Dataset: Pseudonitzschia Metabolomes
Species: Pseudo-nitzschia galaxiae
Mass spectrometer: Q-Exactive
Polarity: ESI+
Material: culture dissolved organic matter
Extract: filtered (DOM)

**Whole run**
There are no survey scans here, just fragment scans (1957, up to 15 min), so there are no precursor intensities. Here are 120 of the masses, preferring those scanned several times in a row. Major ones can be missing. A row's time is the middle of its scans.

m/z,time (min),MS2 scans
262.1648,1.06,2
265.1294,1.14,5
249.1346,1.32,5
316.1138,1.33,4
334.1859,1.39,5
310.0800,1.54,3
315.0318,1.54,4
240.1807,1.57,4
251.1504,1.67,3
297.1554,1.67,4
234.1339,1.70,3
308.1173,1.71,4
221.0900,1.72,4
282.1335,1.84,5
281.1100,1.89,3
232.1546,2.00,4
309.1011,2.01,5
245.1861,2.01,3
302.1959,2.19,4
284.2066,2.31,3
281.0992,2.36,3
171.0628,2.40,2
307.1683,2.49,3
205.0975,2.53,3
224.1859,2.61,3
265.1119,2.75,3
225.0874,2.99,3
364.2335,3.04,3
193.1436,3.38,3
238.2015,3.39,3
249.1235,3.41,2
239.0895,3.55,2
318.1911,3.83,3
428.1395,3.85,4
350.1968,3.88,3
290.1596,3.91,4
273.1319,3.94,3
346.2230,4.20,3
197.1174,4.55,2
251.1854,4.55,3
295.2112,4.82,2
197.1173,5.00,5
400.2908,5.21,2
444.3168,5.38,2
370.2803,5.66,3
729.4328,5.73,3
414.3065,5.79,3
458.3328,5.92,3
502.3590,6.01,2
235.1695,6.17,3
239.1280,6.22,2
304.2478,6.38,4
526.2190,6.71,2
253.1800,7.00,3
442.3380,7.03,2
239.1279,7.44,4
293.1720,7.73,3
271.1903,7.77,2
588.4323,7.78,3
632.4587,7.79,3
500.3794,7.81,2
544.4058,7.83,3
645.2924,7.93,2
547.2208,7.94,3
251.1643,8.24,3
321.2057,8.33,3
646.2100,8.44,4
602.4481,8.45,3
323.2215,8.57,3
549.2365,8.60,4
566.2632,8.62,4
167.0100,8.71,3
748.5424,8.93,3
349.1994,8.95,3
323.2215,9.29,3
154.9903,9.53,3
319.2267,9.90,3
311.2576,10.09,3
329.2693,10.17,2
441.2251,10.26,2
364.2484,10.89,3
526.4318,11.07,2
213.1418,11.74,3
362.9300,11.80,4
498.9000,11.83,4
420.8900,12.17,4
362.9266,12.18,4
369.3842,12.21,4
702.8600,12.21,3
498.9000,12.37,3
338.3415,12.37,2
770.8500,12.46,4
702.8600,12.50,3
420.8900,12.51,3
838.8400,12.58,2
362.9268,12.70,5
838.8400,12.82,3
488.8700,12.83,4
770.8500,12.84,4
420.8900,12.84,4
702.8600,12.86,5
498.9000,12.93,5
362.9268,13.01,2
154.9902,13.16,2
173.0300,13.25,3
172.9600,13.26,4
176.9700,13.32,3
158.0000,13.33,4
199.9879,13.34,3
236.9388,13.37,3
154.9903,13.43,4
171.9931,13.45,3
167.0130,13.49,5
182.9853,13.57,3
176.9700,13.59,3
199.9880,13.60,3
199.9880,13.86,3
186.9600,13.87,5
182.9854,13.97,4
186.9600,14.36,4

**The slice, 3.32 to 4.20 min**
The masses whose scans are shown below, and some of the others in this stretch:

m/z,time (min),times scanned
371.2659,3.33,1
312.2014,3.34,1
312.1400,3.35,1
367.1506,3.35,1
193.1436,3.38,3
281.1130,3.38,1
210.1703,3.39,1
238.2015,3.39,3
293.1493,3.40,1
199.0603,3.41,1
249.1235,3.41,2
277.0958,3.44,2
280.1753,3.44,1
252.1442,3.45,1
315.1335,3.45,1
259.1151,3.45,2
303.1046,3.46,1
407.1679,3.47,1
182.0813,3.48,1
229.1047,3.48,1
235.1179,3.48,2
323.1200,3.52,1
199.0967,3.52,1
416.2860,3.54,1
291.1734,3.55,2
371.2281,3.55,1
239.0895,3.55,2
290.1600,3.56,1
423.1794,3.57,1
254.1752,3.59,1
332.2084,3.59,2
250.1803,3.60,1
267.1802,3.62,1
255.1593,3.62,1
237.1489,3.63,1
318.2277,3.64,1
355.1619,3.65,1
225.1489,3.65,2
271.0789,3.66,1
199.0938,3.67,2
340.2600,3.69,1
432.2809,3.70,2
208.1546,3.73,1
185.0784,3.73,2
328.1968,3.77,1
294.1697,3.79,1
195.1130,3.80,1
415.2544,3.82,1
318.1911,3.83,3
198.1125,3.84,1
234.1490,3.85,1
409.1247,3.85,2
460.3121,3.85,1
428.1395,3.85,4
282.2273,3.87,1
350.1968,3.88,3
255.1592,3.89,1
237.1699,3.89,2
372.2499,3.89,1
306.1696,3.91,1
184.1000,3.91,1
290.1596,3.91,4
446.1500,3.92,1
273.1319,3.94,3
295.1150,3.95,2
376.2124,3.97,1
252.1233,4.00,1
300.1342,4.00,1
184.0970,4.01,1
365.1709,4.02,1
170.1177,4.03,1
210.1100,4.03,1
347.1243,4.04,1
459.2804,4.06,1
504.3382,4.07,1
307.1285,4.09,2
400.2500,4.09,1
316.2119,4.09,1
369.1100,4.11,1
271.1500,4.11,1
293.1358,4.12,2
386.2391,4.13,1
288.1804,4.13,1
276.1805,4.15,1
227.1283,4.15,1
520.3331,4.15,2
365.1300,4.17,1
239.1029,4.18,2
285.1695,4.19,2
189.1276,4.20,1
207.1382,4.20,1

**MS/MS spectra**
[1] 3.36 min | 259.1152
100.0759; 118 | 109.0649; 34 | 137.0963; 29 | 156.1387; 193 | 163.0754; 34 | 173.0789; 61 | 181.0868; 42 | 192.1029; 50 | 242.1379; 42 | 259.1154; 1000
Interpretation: Ion formula probably C10H20NaO6+. This ion alone may not settle the call.

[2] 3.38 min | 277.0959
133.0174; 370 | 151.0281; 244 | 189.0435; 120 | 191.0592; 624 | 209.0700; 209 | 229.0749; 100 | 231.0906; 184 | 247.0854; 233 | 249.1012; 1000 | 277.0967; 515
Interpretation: Probably not a sample metabolite as such: calcium adduct ion, CaC10H21O6+.

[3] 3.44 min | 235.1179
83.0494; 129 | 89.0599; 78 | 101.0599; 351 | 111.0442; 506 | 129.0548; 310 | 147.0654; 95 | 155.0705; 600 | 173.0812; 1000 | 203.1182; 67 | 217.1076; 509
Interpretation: Precursor loses H2O to 217.1076. [M+H]+ of C10H18O6; best candidate, uncertain: 6-[2-(2-hydroxyethoxy)ethoxy]-6-oxohexanoic acid, O=C(O)CCCCC(=O)OCCOCCO. Likely class: Hydroxy acids and derivatives.
Ranked candidates for C10H18O6 [M+H]+: 6-[2-(2-hydroxyethoxy)ethoxy]-6-oxohexanoic acid, O=C(O)CCCCC(=O)OCCOCCO (53%); bis(2-hydroxyethyl) hexanedioate, O=C(CCCCC(=O)OCCO)OCCO (18%); something else (29%)

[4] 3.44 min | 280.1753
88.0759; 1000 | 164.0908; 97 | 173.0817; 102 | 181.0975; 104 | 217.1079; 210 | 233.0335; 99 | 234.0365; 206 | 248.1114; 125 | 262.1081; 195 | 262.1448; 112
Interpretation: Ion formula probably C12H26NO6+. The call may need more than this one scan.

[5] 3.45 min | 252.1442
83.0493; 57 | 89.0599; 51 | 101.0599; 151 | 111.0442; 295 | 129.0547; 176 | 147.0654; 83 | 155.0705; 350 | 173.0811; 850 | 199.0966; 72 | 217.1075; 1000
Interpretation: Comes out with scan 3, and the two masses fit one molecule, C10H18O6, as [M+H]+ there and [M+NH4]+ here. So this ion is probably C10H22NO6+.

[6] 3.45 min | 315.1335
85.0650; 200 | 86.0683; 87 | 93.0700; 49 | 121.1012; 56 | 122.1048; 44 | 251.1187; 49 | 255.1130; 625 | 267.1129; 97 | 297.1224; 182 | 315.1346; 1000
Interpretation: Ion C17H19N2O4+, likely [M+H]+ of C17H18N2O4; structure open.

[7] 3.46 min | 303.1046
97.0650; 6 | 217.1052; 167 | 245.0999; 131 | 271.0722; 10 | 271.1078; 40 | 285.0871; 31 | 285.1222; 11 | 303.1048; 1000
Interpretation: Precursor loses C3H2O3 to 217.1052. Ion formula probably C11H20NaO8+. This ion alone may not settle the call.

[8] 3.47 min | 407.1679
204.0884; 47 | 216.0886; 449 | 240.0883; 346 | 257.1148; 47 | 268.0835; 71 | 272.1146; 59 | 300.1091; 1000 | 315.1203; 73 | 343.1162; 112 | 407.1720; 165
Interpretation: No confident match or formula.

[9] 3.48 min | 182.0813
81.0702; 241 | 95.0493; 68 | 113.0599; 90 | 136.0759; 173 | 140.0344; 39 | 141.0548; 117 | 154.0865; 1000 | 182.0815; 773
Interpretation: Fragments: 154.0865 C8H12NO2+, 81.0702 C6H9+. The ion is C9H12NO3+.

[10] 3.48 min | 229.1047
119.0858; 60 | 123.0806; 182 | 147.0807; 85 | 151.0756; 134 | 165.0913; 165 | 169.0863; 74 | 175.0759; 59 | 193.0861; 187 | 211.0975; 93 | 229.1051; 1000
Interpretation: Ion formula probably C9H18NaO5+.

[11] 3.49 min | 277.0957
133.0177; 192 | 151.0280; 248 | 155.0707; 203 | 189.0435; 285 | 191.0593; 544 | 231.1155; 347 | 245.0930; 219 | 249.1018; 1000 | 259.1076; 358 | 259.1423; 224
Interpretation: Probably not a sample metabolite as such: calcium adduct ion, CaC10H21O6+. This scan alone may not settle the call.

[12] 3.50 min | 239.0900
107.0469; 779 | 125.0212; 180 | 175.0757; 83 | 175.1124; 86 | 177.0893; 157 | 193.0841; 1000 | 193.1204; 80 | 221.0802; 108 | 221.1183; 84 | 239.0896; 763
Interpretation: Precursor loses H2O to 221.0802, CH2O2 to 193.0841, C5H8O4 to 107.0469. Ion C10H16NaO5+, likely [M+Na]+ of C10H16O5; structure open. This scan alone may not settle the call.

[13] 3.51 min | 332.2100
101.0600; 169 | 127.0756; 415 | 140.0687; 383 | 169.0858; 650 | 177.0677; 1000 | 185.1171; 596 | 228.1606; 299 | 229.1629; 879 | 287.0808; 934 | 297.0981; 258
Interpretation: By mass alone: 127.0756 C7H11O2+, 101.0600 C5H9O2+.

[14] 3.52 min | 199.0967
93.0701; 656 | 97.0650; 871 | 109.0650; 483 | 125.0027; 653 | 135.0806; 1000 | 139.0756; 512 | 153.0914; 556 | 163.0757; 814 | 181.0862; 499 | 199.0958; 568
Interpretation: Assigned ions: 163.0757 C10H11O2+, 153.0914 C9H13O2+, 139.0756 C8H11O2+, 135.0806 C9H11O+, 97.0650 C6H9O+, 93.0701 C7H9+. The ion is C10H15O4+.

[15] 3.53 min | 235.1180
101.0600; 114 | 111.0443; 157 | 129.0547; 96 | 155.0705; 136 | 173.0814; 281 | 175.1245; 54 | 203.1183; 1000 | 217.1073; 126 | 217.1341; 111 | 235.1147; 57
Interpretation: Precursor loses H2O to 217.1073. Ion C10H19O6+, likely [M+H]+ of C10H18O6; structure open.

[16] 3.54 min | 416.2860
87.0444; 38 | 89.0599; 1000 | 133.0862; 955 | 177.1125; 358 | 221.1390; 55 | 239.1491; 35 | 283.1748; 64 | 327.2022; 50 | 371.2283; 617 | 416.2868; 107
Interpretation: Precursor loses C2H7N to 371.2283. Ion C18H42NO9+, likely [M+NH4]+ of C18H38O9; structure open. Likely class: Organooxygen compounds.
Ranked candidates for C18H38O9 [M+NH4]+: 3,6,9,12,15,18,21,24-octaoxahexacosan-1-ol, CCOCCOCCOCCOCCOCCOCCOCCOCCO (41%); something else (59%)

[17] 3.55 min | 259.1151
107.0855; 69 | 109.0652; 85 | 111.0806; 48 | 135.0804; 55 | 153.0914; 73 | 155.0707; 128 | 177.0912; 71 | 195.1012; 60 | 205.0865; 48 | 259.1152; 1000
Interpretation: Ion C10H20NaO6+, likely [M+Na]+ of C10H20O6; structure open. This ion alone may not settle the call.

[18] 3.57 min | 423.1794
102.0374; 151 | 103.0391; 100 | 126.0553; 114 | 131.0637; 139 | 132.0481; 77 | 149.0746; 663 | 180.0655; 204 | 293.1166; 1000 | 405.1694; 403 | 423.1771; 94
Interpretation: Fragment formulas: 293.1166 C11H21N2O5S+, 149.0746 C5H13N2OS+. Ion C17H31N2O8S+, likely [M+H]+ of C17H30N2O8S; structure open.
Ranked candidates for C17H30N2O8S [M+H]+: CC(C)(CO)C(O)C(=O)NCCC(=O)NCCSC(=O)CC(O)CCC(=O)O (11%); CC(O)(CC(=O)O)CC(=O)SCCNC(=O)CCNC(=O)C(O)C(C)(C)CO (in silico) (5%); something else (84%)

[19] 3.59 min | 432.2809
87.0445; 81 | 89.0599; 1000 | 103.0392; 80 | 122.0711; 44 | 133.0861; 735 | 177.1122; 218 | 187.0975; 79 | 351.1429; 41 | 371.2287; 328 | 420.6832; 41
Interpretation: [M+NH4]+ of C18H38O10, probably Nonaethylene glycol, OCCOCCOCCOCCOCCOCCOCCOCCOCCO. Likely class: Organooxygen compounds.
Ranked candidates for C18H38O10 [M+NH4]+: Nonaethylene glycol, OCCOCCOCCOCCOCCOCCOCCOCCOCCO (85%); something else (15%)

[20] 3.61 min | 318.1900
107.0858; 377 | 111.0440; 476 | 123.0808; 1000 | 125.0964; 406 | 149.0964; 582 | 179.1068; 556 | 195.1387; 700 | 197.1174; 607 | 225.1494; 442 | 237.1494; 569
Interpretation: Ion formula probably C15H28NO6+. This scan alone may not settle the call.

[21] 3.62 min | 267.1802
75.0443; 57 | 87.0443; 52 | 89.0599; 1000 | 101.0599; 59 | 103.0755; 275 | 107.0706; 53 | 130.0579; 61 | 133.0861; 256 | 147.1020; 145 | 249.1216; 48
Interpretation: Ion C12H27O6+, likely [M+H]+ of C12H26O6; structure open.

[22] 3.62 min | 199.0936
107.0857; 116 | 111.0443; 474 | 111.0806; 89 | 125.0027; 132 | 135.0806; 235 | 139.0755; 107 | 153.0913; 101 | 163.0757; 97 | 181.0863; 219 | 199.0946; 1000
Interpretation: No annotation.

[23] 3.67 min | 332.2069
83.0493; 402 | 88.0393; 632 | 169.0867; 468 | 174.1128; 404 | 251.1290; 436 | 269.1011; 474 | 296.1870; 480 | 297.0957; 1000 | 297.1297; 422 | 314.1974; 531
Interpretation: Precursor loses H2O to 314.1974, 2 H2O to 296.1870. Ion C16H30NO6+, likely [M+H]+ of C16H29NO6; structure open.

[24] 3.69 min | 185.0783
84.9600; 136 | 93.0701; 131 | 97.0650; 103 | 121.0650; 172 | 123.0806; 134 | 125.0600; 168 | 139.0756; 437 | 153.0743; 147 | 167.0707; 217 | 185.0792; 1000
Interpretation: Ion formula probably C7H14NaO4+. This ion alone may not settle the call.

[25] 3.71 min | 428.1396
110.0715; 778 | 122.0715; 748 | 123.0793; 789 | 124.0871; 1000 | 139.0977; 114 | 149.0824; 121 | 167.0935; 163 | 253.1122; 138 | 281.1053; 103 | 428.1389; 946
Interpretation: By mass alone: 149.0824 C7H9N4+, 139.0977 C6H11N4+, 124.0871 C6H10N3+, 122.0715 C6H8N3+, 110.0715 C5H8N3+. Commonly read as 110.0715 (histidine immonium), though other structures fit. Candidate ion formulas, none certain: C20H22N5O4S+ 0.17.

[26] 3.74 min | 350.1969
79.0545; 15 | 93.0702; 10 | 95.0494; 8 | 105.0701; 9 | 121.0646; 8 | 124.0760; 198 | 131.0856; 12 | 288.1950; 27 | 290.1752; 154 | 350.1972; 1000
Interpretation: Ion formula probably C19H28NO5+.

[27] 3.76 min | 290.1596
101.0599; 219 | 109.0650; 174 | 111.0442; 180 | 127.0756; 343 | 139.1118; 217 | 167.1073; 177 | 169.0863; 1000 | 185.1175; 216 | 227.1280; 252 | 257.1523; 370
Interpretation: Peaks explained: 227.1280 C12H19O4+, 169.0863 C9H13O3+, 127.0756 C7H11O2+. Ion C13H24NO6+, likely [M+NH4]+ of C13H20O6; structure open.
Ranked candidates for C13H20O6 [M+NH4]+: 6,8-dioxotridecanedioic acid, O=C(O)CCCCC(=O)CC(=O)CCCCC(=O)O (5%); CCC1CC(=O)OC(C)CC(=O)OC(C)CC(=O)O1 (3%); CC(C)(CC(=O)CC(=O)CC(C)(C)C(=O)O)C(=O)O (in silico) (3%); something else (89%)

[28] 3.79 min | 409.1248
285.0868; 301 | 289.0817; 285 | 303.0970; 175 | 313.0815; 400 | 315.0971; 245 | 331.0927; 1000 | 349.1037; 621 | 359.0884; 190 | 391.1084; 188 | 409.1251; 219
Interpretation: Precursor loses C2H4O2 to 349.1037. Candidate ion formulas, none certain: C18H21N2O9+ 0.62. Top candidate: [M+H]+ of C18H20N2O9.

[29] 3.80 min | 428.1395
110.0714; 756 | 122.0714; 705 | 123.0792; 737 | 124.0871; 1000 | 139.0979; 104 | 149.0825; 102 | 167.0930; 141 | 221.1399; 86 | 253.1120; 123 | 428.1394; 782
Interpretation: By mass alone: 167.0930 C7H11N4O+, 139.0979 C6H11N4+, 124.0871 C6H10N3+, 122.0714 C6H8N3+, 110.0714 C5H8N3+. Commonly read as 110.0714 (histidine immonium), though other structures fit. Candidate ion formulas, none certain: C20H22N5O4S+ 0.25.

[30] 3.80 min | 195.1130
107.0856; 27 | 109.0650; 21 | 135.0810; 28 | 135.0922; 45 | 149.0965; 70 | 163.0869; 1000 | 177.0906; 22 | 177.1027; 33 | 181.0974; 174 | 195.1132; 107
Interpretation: Assigned ions: 181.0974 C9H13N2O2+, 163.0869 C9H11N2O+, 135.0922 C8H11N2+. The ion is C10H15N2O2+.

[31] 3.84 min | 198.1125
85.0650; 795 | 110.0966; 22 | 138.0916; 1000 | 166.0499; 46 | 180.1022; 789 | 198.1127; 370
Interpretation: Assigned product ions: 180.1022 C10H14NO2+, 138.0916 C8H12NO+, 85.0650 C5H9O+. The ion is C10H16NO3+.

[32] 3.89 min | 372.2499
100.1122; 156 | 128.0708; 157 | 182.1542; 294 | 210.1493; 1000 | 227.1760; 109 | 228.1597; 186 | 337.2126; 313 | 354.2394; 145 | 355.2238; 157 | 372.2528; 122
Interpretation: Ion C18H34N3O5+, likely [M+H]+ of C18H33N3O5; structure open. Likely class: Fatty Acyls.

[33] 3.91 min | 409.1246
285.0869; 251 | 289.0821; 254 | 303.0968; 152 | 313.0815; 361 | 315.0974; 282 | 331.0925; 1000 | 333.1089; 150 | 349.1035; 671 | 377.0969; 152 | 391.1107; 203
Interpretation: Level 4: C18H20N2O9 | [M+H]+.

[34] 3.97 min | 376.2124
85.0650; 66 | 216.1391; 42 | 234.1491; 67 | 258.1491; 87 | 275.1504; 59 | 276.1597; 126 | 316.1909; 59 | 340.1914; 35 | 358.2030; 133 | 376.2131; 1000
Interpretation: Fragment formulas: 358.2030 C21H28NO4+, 276.1597 C16H22NO3+. The ion is C21H30NO5+.

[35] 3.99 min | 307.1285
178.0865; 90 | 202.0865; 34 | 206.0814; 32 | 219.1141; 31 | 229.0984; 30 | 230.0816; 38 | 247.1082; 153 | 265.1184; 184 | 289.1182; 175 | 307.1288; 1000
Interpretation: The ion is C15H19N2O5+.

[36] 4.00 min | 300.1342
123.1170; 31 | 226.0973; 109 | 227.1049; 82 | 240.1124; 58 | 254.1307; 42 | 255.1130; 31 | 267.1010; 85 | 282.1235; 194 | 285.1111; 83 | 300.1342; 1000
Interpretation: Ion C16H18N3O3+, likely [M+H]+ of C16H17N3O3; structure open.

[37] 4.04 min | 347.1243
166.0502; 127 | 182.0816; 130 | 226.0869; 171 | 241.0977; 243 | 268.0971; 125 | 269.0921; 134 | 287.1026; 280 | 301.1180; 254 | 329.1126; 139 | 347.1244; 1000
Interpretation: Ion C17H19N2O6+, likely [M+H]+ of C17H18N2O6; structure open.

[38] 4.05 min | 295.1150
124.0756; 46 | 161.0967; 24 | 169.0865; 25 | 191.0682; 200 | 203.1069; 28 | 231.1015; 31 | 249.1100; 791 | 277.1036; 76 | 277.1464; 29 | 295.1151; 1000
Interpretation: This mass peaks at the same time as that of scan 27, and the two masses fit one molecule, C13H20O6, as [M+NH4]+ there and [M+Na]+ here. The ion is then C13H20NaO6+.

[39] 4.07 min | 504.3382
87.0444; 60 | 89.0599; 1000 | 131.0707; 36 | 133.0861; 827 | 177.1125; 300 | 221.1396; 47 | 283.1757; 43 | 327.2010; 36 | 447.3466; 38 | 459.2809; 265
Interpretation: Ion C22H50NO11+, likely [M+NH4]+ of C22H46O11; structure open. Likely class: Organooxygen compounds.
Ranked candidates for C22H46O11 [M+NH4]+: CCOCCOCCOCCOCCOCCOCCOCCOCCOCCOCCO (56%); OCCOCCOCCOCCOCCCCOCCOCCOCCOCCOCCO (3%); something else (41%)

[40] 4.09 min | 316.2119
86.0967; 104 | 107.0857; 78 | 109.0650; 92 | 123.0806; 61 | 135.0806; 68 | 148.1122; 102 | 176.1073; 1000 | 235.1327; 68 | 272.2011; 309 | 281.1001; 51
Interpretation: Ion formula probably C16H30NO5+. This ion alone may not settle the call.

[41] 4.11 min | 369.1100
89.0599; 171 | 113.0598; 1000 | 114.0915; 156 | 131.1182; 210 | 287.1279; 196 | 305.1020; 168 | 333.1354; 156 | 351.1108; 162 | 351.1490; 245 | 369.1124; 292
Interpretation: By mass alone: 131.1182 C6H15N2O+, 114.0915 C6H12NO+, 113.0598 C6H9O2+, 89.0599 C4H9O2+. Commonly read as 89.0599 (polyethylene glycol unit), though other structures fit.

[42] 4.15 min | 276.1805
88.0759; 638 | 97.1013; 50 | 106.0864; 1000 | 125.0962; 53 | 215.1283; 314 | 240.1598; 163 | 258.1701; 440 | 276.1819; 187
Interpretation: Ion C13H26NO5+, likely [M+H]+ of C13H25NO5; structure open.
Ranked candidates for C13H25NO5 [M+H]+: O=C(O)CCCCCCCC(=O)OCCNCCO (in silico) (19%); O=C(O)CCCCCCCC(=O)N(CCO)CCO (in silico) (5%); something else (76%)

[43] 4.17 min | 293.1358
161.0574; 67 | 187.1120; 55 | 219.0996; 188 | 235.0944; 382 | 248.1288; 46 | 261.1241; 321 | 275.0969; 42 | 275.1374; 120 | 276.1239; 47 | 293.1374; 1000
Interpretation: The ion is C14H22NaO5+. This ion alone may not settle the call.

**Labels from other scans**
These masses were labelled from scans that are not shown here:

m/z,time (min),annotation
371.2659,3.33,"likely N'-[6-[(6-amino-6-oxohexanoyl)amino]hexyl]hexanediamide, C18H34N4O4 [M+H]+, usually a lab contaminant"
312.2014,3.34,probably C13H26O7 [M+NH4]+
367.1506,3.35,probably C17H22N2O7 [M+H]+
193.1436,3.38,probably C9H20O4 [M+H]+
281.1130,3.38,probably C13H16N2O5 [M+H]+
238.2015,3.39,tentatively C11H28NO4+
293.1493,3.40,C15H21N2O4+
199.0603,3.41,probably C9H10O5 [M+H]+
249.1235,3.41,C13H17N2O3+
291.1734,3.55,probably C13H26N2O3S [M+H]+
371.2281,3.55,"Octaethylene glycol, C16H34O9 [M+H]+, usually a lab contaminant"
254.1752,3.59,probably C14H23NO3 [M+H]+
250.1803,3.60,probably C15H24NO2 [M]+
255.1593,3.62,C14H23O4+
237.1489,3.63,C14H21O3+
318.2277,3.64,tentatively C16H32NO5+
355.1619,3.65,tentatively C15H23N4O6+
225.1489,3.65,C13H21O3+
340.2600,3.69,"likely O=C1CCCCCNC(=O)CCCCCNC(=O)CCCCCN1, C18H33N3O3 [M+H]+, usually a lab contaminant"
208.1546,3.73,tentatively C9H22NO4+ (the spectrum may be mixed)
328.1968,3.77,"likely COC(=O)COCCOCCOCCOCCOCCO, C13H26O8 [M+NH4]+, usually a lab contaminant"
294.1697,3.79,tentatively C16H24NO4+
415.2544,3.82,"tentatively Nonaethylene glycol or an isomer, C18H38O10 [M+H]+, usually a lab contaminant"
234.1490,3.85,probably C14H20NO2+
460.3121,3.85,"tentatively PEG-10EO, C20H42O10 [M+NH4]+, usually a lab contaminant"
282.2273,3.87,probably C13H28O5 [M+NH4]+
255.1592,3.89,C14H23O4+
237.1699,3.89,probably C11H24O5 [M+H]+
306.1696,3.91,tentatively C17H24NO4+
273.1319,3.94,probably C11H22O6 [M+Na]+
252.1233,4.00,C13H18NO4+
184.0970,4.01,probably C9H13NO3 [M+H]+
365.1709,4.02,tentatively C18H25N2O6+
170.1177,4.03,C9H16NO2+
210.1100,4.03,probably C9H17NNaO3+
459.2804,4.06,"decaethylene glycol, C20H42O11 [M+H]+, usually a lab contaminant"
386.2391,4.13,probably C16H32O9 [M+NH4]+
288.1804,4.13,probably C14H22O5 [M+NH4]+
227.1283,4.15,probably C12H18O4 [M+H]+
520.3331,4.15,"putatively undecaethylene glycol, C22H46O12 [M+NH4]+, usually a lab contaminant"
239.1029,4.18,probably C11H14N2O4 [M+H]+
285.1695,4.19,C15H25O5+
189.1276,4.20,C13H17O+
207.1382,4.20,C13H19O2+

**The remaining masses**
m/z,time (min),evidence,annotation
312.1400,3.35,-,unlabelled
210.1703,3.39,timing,probably [M+NH4]+ of the molecule that gives 193.1436 (C9H20O4)
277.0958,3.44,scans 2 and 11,probably a calcium adduct ion
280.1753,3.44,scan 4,tentatively C12H26NO6+
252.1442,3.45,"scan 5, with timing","probably [M+NH4]+ of the molecule that gives 235.1179 (C10H18O6), usually a lab contaminant"
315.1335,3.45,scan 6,probably C17H18N2O4 [M+H]+
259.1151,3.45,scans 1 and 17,probably C10H20O6 [M+Na]+
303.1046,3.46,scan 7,tentatively C11H20NaO8+
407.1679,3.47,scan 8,unlabelled
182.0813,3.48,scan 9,C9H12NO3+
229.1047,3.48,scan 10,tentatively C9H18NaO5+
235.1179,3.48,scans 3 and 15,"tentatively 6-[2-(2-hydroxyethoxy)ethoxy]-6-oxohexanoic acid, C10H18O6 [M+H]+, usually a lab contaminant"
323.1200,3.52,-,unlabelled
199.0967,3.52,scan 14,C10H15O4+
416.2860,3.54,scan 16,"probably C18H38O9 [M+NH4]+, in a PEG-type series, so probably a contaminant"
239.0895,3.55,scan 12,probably C10H16O5 [M+Na]+
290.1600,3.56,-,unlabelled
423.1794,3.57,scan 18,probably C17H30N2O8S [M+H]+
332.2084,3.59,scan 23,probably C16H29NO6 [M+H]+
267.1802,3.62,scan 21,probably C12H26O6 [M+H]+
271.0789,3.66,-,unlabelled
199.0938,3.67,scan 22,unlabelled
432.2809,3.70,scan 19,"likely Nonaethylene glycol, C18H38O10 [M+NH4]+, usually a lab contaminant"
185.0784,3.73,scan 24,tentatively C7H14NaO4+
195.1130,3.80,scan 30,C10H15N2O2+
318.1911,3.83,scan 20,tentatively C15H28NO6+
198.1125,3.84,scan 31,C10H16NO3+
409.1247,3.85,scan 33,probably C18H20N2O9 [M+H]+
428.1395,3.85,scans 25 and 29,unlabelled
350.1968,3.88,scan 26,tentatively C19H28NO5+
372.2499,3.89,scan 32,probably C18H33N3O5 [M+H]+
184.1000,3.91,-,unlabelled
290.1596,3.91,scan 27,probably C13H20O6 [M+NH4]+
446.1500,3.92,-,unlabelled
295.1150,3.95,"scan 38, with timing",probably [M+Na]+ of the molecule that gives 290.1596 (C13H20O6)
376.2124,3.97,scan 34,C21H30NO5+
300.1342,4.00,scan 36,probably C16H17N3O3 [M+H]+
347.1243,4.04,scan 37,probably C17H18N2O6 [M+H]+
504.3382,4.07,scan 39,"probably C22H46O11 [M+NH4]+, in a PEG-type series, so probably a contaminant"
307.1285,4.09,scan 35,C15H19N2O5+
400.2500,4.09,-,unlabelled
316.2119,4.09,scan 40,tentatively C16H30NO5+
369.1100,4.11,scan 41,unlabelled
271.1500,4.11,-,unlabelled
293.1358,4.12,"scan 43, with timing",probably [M+Na]+ of the molecule that gives 288.1804 (C14H22O5)
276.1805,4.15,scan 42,probably C13H25NO5 [M+H]+
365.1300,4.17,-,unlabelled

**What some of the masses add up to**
- At 3.38 min, 2 masses probably come from one molecule, C9H20O4: 193.1436 [M+H]+ and 210.1703 [M+NH4]+.
- At 3.48 min, 2 masses probably come from one molecule, tentatively 6-[2-(2-hydroxyethoxy)ethoxy]-6-oxohexanoic acid (C10H18O6), usually a lab contaminant: 235.1179 [M+H]+ and 252.1442 [M+NH4]+.
- At 3.91 min, 2 masses probably come from one molecule, C13H20O6: 290.1596 [M+NH4]+ and 295.1150 [M+Na]+.
- At 4.13 min, 2 masses probably come from one molecule, C14H22O5: 288.1804 [M+NH4]+ and 293.1358 [M+Na]+.